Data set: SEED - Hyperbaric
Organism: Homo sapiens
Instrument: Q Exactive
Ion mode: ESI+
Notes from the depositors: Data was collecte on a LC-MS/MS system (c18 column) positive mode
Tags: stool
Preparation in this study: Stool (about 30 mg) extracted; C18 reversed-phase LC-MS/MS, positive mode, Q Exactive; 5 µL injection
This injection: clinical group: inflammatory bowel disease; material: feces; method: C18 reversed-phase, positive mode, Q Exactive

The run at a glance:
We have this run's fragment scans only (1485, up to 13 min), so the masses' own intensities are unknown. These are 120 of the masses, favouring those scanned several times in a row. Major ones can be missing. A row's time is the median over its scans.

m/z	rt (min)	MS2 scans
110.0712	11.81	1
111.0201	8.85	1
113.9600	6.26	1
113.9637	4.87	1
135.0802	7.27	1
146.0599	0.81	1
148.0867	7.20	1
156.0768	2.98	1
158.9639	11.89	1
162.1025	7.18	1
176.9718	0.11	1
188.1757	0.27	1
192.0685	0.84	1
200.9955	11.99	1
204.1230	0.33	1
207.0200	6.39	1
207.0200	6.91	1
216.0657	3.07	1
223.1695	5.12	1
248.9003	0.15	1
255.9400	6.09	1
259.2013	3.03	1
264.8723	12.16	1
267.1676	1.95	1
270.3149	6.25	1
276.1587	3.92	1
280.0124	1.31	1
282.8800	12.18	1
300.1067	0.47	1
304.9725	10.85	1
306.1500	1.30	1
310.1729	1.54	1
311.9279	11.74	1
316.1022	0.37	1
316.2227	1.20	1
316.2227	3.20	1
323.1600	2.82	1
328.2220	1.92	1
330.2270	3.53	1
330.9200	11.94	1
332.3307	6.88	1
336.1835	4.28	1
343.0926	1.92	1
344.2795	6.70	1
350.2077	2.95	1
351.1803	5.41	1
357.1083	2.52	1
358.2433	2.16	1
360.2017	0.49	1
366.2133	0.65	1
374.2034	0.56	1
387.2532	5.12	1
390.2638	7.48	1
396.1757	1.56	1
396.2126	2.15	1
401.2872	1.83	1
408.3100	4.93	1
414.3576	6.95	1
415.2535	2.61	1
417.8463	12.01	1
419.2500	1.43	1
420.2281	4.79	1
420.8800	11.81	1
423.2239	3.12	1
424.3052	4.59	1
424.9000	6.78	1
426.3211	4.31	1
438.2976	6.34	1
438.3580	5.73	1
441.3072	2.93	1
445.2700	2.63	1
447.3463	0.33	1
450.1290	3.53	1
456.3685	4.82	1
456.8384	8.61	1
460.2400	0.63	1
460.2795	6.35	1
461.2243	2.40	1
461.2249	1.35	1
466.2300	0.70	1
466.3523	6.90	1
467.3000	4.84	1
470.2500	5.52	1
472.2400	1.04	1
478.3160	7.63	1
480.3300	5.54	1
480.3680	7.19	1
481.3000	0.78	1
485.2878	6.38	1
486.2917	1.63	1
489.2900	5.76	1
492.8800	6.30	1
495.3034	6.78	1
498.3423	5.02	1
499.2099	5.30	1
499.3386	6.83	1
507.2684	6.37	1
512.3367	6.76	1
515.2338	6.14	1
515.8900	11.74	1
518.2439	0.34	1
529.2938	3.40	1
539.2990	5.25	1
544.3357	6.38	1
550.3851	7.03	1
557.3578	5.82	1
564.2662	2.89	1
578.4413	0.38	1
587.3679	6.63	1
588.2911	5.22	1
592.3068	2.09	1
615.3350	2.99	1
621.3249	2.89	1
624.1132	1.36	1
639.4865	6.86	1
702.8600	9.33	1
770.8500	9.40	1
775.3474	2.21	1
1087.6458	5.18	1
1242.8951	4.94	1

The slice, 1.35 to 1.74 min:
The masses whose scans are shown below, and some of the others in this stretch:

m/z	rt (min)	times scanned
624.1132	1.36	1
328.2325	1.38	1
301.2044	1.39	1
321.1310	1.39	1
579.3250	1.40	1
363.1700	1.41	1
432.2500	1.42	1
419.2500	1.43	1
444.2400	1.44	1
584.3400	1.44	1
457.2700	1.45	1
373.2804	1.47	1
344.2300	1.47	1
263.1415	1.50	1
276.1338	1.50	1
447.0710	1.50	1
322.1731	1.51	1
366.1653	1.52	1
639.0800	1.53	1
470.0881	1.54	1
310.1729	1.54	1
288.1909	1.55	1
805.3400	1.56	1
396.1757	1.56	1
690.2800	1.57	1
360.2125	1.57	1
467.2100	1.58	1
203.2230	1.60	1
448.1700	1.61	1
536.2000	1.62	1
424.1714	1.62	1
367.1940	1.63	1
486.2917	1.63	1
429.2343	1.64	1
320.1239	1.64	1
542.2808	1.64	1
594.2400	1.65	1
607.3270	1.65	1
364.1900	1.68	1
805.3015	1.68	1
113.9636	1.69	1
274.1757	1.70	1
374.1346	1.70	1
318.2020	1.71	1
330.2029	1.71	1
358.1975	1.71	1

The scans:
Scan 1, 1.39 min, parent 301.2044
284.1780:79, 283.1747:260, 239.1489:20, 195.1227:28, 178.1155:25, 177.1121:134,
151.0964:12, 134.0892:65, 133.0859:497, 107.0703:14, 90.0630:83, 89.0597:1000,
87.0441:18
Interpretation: Small ions: 89.0597 C4H9O2+.

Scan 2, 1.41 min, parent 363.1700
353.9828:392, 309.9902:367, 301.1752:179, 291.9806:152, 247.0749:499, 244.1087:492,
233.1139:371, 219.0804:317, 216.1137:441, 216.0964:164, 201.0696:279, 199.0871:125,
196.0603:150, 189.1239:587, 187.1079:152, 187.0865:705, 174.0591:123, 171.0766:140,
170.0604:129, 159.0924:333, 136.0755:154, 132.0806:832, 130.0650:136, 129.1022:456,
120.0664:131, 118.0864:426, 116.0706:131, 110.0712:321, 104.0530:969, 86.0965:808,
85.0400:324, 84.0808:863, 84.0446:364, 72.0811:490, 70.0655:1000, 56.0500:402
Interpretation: Small ions: 171.0766 C7H11N2O3+, 136.0755 C8H10NO+, 132.0806 C9H10N+, 130.0650 C9H8N+, 129.1022 C6H13N2O+, 118.0864 C5H12NO2+, 116.0706 C5H10NO2+, 110.0712 C5H8N3+, 86.0965 C5H12N+, 85.0400 C3H5N2O+, 84.0808 C5H10N+, 84.0446 C4H6NO+, 72.0811 C4H10N+, 70.0655 C4H8N+, 56.0500 C3H6N+.

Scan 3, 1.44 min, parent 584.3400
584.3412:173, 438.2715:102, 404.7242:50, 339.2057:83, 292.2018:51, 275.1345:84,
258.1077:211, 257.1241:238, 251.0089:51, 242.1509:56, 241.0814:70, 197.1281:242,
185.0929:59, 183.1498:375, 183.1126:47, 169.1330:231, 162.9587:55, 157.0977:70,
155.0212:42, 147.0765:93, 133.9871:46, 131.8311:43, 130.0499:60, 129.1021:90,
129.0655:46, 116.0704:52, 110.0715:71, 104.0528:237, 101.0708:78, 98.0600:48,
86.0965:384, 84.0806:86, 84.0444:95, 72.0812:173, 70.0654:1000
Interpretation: Ion formula probably C26H46N7O8+. (p = 0.53).
Peak formulas, by exact mass:
- 70.0654 = C4H8N+
- 72.0812 = C4H10N+
- 84.0444 = C4H6NO+
- 84.0806 = C5H10N+
- 86.0965 = C5H12N+
- 98.0600 = C5H8NO+
- 101.0708 = C4H9N2O+
- 110.0715 = C5H8N3+
- 116.0704 = C5H10NO2+
- 129.0655 = C5H9N2O2+
- 129.1021 = C6H13N2O+
- 130.0499 = C5H8NO3+
- 147.0765 = C5H11N2O3+
- 157.0977 = C7H13N2O2+
- 169.1330 = C9H17N2O+
- 183.1126 = C9H15N2O2+
- 183.1498 = C10H19N2O+
- 185.0929 = C8H13N2O3+
- 197.1281 = C10H17N2O2+
- 241.0814 = C10H13N2O5+
- 258.1077 = C10H16N3O5+
- 275.1345 = C10H19N4O5+
- 292.2018 = C16H26N3O2+
- 438.2715 = C21H36N5O5+
- 584.3412 = C26H46N7O8+ precursor

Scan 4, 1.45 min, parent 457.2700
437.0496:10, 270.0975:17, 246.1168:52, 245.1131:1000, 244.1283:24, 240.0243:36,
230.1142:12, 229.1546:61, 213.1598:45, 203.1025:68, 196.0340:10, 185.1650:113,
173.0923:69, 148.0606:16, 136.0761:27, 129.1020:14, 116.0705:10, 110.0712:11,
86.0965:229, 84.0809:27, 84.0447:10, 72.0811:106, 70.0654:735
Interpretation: Small ions: 173.0923 C7H13N2O3+, 86.0965 C5H12N+, 72.0811 C4H10N+, 70.0654 C4H8N+.

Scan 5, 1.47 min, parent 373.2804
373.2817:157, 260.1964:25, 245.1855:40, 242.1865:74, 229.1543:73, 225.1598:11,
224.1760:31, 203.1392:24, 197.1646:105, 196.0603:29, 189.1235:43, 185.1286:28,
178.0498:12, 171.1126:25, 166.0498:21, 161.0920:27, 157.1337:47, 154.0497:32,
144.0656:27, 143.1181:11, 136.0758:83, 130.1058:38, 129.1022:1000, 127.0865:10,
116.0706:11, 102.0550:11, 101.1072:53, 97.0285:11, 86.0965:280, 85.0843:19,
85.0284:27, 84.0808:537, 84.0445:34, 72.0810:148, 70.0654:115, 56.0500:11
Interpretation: [M+H]+ of C18H36N4O4; a weak lead is Lys-Ile-Leu, CCC(C)C(NC(=O)C(N)CCCCN)C(=O)NC(CC(C)C)C(=O)O or something close to it. (p = 0.52). Class: Polypeptides.
Peak formulas, by exact mass:
- 70.0654 = C4H8N+
- 72.0810 = C4H10N+
- 84.0808 = C5H10N+
- 86.0965 = C5H12N+
- 101.1072 = C5H13N2+
- 129.1022 = C6H13N2O+
- 136.0758 = C8H10NO+
- 157.1337 = C8H17N2O+
- 189.1235 = C8H17N2O3+
- 197.1646 = C11H21N2O+
- 229.1543 = C11H21N2O3+
- 242.1865 = C12H24N3O2+
- 245.1855 = C12H25N2O3+
- 373.2817 = C18H37N4O4+ precursor

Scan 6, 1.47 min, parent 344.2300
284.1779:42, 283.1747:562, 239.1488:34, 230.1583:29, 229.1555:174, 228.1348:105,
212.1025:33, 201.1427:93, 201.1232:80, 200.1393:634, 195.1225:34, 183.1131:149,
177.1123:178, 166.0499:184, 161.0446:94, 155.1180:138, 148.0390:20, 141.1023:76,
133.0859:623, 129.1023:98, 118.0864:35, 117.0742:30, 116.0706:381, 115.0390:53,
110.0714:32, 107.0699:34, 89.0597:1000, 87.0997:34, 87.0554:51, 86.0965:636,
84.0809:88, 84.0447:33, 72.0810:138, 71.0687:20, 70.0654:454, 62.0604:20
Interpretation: Small ions: 155.1180 C8H15N2O+, 141.1023 C7H13N2O+, 133.0859 C6H13O3+, 129.1023 C6H13N2O+, 116.0706 C5H10NO2+, 115.0390 C5H7O3+, 89.0597 C4H9O2+, 87.0554 C3H7N2O+, 86.0965 C5H12N+, 84.0809 C5H10N+, 72.0810 C4H10N+, 70.0654 C4H8N+.

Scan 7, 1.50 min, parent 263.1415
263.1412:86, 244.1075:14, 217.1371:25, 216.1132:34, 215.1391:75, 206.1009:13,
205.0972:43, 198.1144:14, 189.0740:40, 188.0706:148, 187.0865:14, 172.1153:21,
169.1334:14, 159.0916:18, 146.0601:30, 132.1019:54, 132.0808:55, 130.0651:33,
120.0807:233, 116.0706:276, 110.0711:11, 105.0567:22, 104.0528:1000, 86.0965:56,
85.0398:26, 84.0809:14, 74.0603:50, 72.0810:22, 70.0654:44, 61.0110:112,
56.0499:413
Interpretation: C11H23N2O3S+; most likely C11H22N2O3S as [M+H]+. No structure assigned. This scan alone may not settle the call. (p = 0.71).
Peak formulas, by exact mass:
- 56.0499 = C3H6N+
- 61.0110 = C2H5S+
- 70.0654 = C4H8N+
- 74.0603 = C3H8NO+
- 86.0965 = C5H12N+
- 104.0528 = C4H10NS+
- 116.0706 = C5H10NO2+
- 120.0807 = C8H10N+
- 132.0808 = C9H10N+
- 132.1019 = C6H14NO2+
- 215.1391 = C10H19N2O3+ (loss of CH4S)
- 263.1412 = C11H23N2O3S+ precursor
Possible structures for C11H22N2O3S [M+H]+ (probability):
- methionylisoleucine, CCC(C)C(NC(=O)C(N)CCSC)C(=O)O, p=27%
- Met-Leu, CSCCC(N)C(=O)NC(CC(C)C)C(=O)O, p=11%
- none of these, p=62%

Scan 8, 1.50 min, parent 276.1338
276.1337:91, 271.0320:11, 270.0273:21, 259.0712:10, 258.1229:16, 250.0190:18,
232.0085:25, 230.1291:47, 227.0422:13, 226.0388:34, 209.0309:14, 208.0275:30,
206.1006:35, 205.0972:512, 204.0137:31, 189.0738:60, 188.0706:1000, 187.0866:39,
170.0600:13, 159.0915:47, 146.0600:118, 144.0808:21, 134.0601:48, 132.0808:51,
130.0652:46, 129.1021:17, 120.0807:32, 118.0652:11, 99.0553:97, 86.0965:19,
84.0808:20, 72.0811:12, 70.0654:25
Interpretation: Likely Alanyl-tryptophan, CC(N)C(=O)NC(Cc1c[nH]c2ccccc12)C(=O)O or a close isomer (C14H17N3O3, [M+H]+). (p = 0.73). Class: Carboxylic acids and derivatives.
Peak formulas, by exact mass:
- 99.0553 = C4H7N2O+
- 130.0652 = C9H8N+
- 132.0808 = C9H10N+
- 134.0601 = C8H8NO+
- 146.0600 = C9H8NO+
- 159.0915 = C10H11N2+
- 188.0706 = C11H10NO2+ (loss of C3H8N2O)
- 205.0972 = C11H13N2O2+ (loss of C3H5NO)
- 230.1291 = C13H16N3O+ (loss of CH2O2)
- 276.1337 = C14H18N3O3+ precursor

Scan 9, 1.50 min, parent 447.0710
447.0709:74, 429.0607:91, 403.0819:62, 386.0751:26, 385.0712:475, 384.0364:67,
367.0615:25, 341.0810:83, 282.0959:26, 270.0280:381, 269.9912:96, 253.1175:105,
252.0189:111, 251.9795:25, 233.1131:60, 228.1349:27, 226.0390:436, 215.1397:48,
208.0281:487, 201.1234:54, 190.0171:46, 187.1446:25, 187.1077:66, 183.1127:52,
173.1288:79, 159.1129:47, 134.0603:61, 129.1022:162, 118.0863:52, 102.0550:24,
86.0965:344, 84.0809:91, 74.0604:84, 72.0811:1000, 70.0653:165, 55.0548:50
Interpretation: Small ions: 173.1288 C8H17N2O2+, 129.1022 C6H13N2O+, 118.0863 C5H12NO2+, 86.0965 C5H12N+, 84.0809 C5H10N+, 74.0604 C3H8NO+, 72.0811 C4H10N+, 70.0653 C4H8N+.

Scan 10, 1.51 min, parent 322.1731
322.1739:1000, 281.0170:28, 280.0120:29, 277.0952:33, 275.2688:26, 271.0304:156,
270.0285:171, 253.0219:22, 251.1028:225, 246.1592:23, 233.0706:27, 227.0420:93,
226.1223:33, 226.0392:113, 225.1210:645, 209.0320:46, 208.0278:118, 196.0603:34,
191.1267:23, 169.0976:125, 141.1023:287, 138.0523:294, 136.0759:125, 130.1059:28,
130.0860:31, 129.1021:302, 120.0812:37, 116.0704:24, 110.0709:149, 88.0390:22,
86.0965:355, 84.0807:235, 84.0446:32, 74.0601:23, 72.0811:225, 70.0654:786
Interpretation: C14H25N3NaO4+; most likely C14H25N3O4 as [M+Na]+. No structure assigned. (p = 0.88).
Peak formulas, by exact mass:
- 70.0654 = C4H8N+
- 72.0811 = C4H10N+
- 84.0446 = C4H6NO+
- 84.0807 = C5H10N+
- 86.0965 = C5H12N+
- 110.0709 = C5H8N3+
- 120.0812 = C8H10N+
- 129.1021 = C6H13N2O+
- 136.0759 = C8H10NO+
- 138.0523 = C5H9NNaO2+
- 141.1023 = C7H13N2O+
- 169.0976 = C8H13N2O2+
- 196.0603 = C9H10NO4+
- 225.1210 = C9H18N2NaO3+ (loss of C5H7NO)
- 322.1739 = C14H25N3NaO4+ precursor
Possible structures for C14H25N3O4 [M+Na]+ (probability):
- Leu-Ala-Pro, CC(C)CC(N)C(=O)NC(C)C(=O)N1CCCC1C(=O)O, p=15%
- Ile-Ala-Pro, CCC(C)C(N)C(=O)NC(C)C(=O)N1CCCC1C(=O)O, p=15%
- none of these, p=70%

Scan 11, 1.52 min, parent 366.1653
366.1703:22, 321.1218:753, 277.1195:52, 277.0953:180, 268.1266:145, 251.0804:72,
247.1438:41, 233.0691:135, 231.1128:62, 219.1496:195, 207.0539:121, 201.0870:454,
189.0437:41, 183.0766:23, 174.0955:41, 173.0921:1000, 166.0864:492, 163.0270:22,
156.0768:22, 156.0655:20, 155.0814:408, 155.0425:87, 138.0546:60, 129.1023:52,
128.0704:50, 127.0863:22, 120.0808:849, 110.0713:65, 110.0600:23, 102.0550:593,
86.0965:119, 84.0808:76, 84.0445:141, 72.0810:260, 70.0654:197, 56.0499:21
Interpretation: [M+H]+ of C17H23N3O6; a weak lead is Glu-Ala-Phe, CC(NC(=O)C(N)CCC(=O)O)C(=O)NC(Cc1ccccc1)C(=O)O or something close to it. (p = 0.61).
Peak formulas, by exact mass:
- 70.0654 = C4H8N+
- 72.0810 = C4H10N+
- 84.0445 = C4H6NO+
- 84.0808 = C5H10N+
- 86.0965 = C5H12N+
- 102.0550 = C4H8NO2+
- 110.0713 = C5H8N3+
- 120.0808 = C8H10N+
- 128.0704 = C6H10NO2+
- 129.1023 = C6H13N2O+
- 138.0546 = C7H8NO2+
- 155.0814 = C7H11N2O2+
- 166.0864 = C9H12NO2+
- 173.0921 = C7H13N2O3+
- 201.0870 = C8H13N2O4+
- 219.1496 = C13H19N2O+
- 231.1128 = C13H15N2O2+
- 233.0691 = C12H11NO4+•
- 247.1438 = C14H19N2O2+
- 251.0804 = C15H11N2O2+
- 277.0953 = C14H15NO5+•
- 277.1195 = C14H17N2O4+ (loss of C3H7NO2)
- 321.1218 = C16H19NO6+•
- 366.1703 = C17H24N3O6+ precursor

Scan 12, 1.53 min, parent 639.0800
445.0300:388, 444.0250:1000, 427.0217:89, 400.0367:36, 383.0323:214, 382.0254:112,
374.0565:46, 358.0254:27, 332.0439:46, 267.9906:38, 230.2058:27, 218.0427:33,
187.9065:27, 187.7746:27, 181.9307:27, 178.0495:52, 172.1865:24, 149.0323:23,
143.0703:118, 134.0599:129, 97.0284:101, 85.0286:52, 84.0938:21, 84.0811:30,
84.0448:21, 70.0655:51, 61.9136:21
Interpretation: Small ions: 143.0703 C7H11O3+, 97.0284 C5H5O2+, 85.0286 C4H5O2+, 70.0655 C4H8N+.

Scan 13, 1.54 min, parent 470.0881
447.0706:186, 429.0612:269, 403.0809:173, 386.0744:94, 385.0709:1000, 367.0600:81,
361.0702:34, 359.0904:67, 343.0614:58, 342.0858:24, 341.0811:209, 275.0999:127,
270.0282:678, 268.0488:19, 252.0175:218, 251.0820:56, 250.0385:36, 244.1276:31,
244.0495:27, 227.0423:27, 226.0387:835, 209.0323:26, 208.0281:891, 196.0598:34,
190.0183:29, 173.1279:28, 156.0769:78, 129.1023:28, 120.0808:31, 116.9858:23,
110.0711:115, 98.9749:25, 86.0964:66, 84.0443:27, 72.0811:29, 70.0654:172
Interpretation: Small ions: 110.0711 C5H8N3+, 86.0964 C5H12N+, 70.0654 C4H8N+.

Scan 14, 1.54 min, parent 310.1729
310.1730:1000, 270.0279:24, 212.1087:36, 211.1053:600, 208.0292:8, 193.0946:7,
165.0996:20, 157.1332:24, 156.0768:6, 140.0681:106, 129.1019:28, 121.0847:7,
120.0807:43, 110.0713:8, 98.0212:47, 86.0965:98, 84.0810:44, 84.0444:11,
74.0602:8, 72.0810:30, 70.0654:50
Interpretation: C13H25N3NaO4+; most likely C13H25N3O4 as [M+Na]+. No structure assigned. (p = 0.89).
Peak formulas, by exact mass:
- 70.0654 = C4H8N+
- 72.0810 = C4H10N+
- 84.0810 = C5H10N+
- 86.0965 = C5H12N+
- 98.0212 = C2H5NNaO2+
- 120.0807 = C8H10N+
- 129.1019 = C6H13N2O+
- 140.0681 = C5H11NNaO2+
- 157.1332 = C8H17N2O+
- 211.1053 = C8H16N2NaO3+ (loss of C5H9NO)
- 310.1730 = C13H25N3NaO4+ precursor
Possible structures for C13H25N3O4 [M+Na]+ (probability):
- Gly-Ile-Val, CCC(C)C(NC(=O)CN)C(=O)NC(C(=O)O)C(C)C, p=13%
- Gly-Leu-Val, CC(C)CC(NC(=O)CN)C(=O)NC(C(=O)O)C(C)C, p=4%
- Ile-Gly-Val, CCC(C)C(N)C(=O)NCC(=O)NC(C(=O)O)C(C)C, p=3%
- none of these, p=80%

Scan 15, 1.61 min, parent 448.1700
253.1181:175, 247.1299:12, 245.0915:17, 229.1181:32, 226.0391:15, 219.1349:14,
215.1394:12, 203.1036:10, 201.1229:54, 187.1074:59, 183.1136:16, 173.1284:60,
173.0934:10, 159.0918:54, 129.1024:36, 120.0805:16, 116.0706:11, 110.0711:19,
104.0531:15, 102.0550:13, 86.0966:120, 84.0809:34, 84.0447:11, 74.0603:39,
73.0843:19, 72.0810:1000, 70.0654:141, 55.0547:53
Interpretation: Small ions: 173.1284 C8H17N2O2+, 159.0918 C10H11N2+, 86.0966 C5H12N+, 72.0810 C4H10N+, 70.0654 C4H8N+, 55.0547 C4H7+.

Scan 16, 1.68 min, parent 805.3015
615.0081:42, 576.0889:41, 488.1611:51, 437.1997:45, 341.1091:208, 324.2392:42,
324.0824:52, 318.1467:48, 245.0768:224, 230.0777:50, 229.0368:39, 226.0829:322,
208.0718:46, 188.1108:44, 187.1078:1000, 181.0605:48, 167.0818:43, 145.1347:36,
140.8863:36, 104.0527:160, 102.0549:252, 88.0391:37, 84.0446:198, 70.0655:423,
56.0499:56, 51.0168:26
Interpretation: Small ions: 102.0549 C4H8NO2+, 84.0446 C4H6NO+, 70.0655 C4H8N+, 56.0499 C3H6N+.

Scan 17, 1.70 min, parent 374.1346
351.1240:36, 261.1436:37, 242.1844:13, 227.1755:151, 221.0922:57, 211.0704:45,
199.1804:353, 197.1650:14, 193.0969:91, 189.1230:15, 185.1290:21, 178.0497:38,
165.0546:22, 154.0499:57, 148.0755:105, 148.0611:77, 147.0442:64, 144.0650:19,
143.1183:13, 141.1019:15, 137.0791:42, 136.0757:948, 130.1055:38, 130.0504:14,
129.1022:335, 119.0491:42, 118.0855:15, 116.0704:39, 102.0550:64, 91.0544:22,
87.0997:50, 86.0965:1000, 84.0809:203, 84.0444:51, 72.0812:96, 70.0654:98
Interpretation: Small ions: 154.0499 C7H8NO3+, 136.0757 C8H10NO+, 129.1022 C6H13N2O+, 102.0550 C4H8NO2+, 86.0965 C5H12N+, 84.0809 C5H10N+, 84.0444 C4H6NO+, 72.0812 C4H10N+, 70.0654 C4H8N+.

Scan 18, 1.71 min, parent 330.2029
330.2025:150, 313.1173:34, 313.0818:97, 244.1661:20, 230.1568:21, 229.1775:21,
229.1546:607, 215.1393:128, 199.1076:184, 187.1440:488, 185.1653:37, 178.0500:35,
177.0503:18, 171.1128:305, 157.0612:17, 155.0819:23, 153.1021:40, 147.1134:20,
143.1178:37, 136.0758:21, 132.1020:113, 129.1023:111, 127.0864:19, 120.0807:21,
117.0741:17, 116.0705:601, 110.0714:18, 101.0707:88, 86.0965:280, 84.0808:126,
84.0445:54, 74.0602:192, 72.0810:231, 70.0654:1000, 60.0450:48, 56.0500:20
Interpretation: C15H28N3O5+; most likely C15H27N3O5 as [M+H]+. No structure assigned. (p = 0.98). Class: Carboxylic acids and derivatives.
Peak formulas, by exact mass:
- 60.0450 = C2H6NO+
- 70.0654 = C4H8N+
- 72.0810 = C4H10N+
- 74.0602 = C3H8NO+
- 84.0445 = C4H6NO+
- 84.0808 = C5H10N+
- 86.0965 = C5H12N+
- 101.0707 = C4H9N2O+
- 116.0705 = C5H10NO2+
- 129.1023 = C6H13N2O+
- 132.1020 = C6H14NO2+
- 153.1021 = C8H13N2O+
- 171.1128 = C8H15N2O2+
- 187.1440 = C9H19N2O2+
- 199.1076 = C9H15N2O3+
- 215.1393 = C10H19N2O3+
- 229.1546 = C11H21N2O3+
- 330.2025 = C15H28N3O5+ precursor
Possible structures for C15H27N3O5 [M+H]+ (probability):
- Thr-Ile-Pro, CCC(C)C(NC(=O)C(N)C(C)O)C(=O)N1CCCC1C(=O)O, p=18%
- Thr-Pro-Ile, CCC(C)C(NC(=O)C1CCCN1C(=O)C(N)C(C)O)C(=O)O, p=4%
- none of these, p=78%

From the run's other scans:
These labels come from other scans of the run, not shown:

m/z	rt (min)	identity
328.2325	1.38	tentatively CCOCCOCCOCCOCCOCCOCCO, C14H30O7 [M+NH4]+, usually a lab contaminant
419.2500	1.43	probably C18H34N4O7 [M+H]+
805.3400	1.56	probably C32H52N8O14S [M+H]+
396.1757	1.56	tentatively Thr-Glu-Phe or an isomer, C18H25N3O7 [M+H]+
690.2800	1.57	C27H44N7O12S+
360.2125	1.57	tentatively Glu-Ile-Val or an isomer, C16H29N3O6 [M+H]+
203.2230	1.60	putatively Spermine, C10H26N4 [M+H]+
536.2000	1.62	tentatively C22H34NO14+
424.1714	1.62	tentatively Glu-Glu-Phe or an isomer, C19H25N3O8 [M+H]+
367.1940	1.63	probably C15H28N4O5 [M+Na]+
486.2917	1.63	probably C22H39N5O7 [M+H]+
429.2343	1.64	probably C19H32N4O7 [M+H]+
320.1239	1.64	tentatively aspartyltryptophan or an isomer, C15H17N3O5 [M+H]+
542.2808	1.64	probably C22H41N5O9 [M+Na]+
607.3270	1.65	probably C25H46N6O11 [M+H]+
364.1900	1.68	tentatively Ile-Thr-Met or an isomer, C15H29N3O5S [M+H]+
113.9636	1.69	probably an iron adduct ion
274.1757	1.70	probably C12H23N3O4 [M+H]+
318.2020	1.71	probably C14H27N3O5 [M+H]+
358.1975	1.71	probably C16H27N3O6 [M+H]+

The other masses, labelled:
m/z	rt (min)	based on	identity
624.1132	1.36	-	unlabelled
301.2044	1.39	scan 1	unlabelled
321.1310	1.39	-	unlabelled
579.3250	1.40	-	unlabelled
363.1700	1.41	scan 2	unlabelled
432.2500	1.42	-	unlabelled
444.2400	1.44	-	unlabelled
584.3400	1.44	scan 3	tentatively C26H46N7O8+
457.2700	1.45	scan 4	unlabelled
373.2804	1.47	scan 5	tentatively Lys-Ile-Leu or an isomer, C18H36N4O4 [M+H]+
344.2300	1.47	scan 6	unlabelled
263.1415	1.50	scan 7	probably C11H22N2O3S [M+H]+
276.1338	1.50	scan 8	likely Alanyl-tryptophan or an isomer, C14H17N3O3 [M+H]+
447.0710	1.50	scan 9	unlabelled
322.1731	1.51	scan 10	probably C14H25N3O4 [M+Na]+
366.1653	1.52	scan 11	tentatively Glu-Ala-Phe or an isomer, C17H23N3O6 [M+H]+
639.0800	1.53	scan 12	unlabelled
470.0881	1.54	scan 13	unlabelled
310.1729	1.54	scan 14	probably C13H25N3O4 [M+Na]+
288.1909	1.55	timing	probably [M+H]+ of the molecule that gives 310.1729 (C13H25N3O4)
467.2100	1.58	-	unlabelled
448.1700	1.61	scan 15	unlabelled
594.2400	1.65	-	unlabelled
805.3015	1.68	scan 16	unlabelled
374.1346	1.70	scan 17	unlabelled
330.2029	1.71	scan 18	probably C15H27N3O5 [M+H]+

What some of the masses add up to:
- At 1.54 min, 2 masses probably come from one molecule, C13H25N3O4: 310.1729 [M+Na]+ and 288.1909 [M+H]+.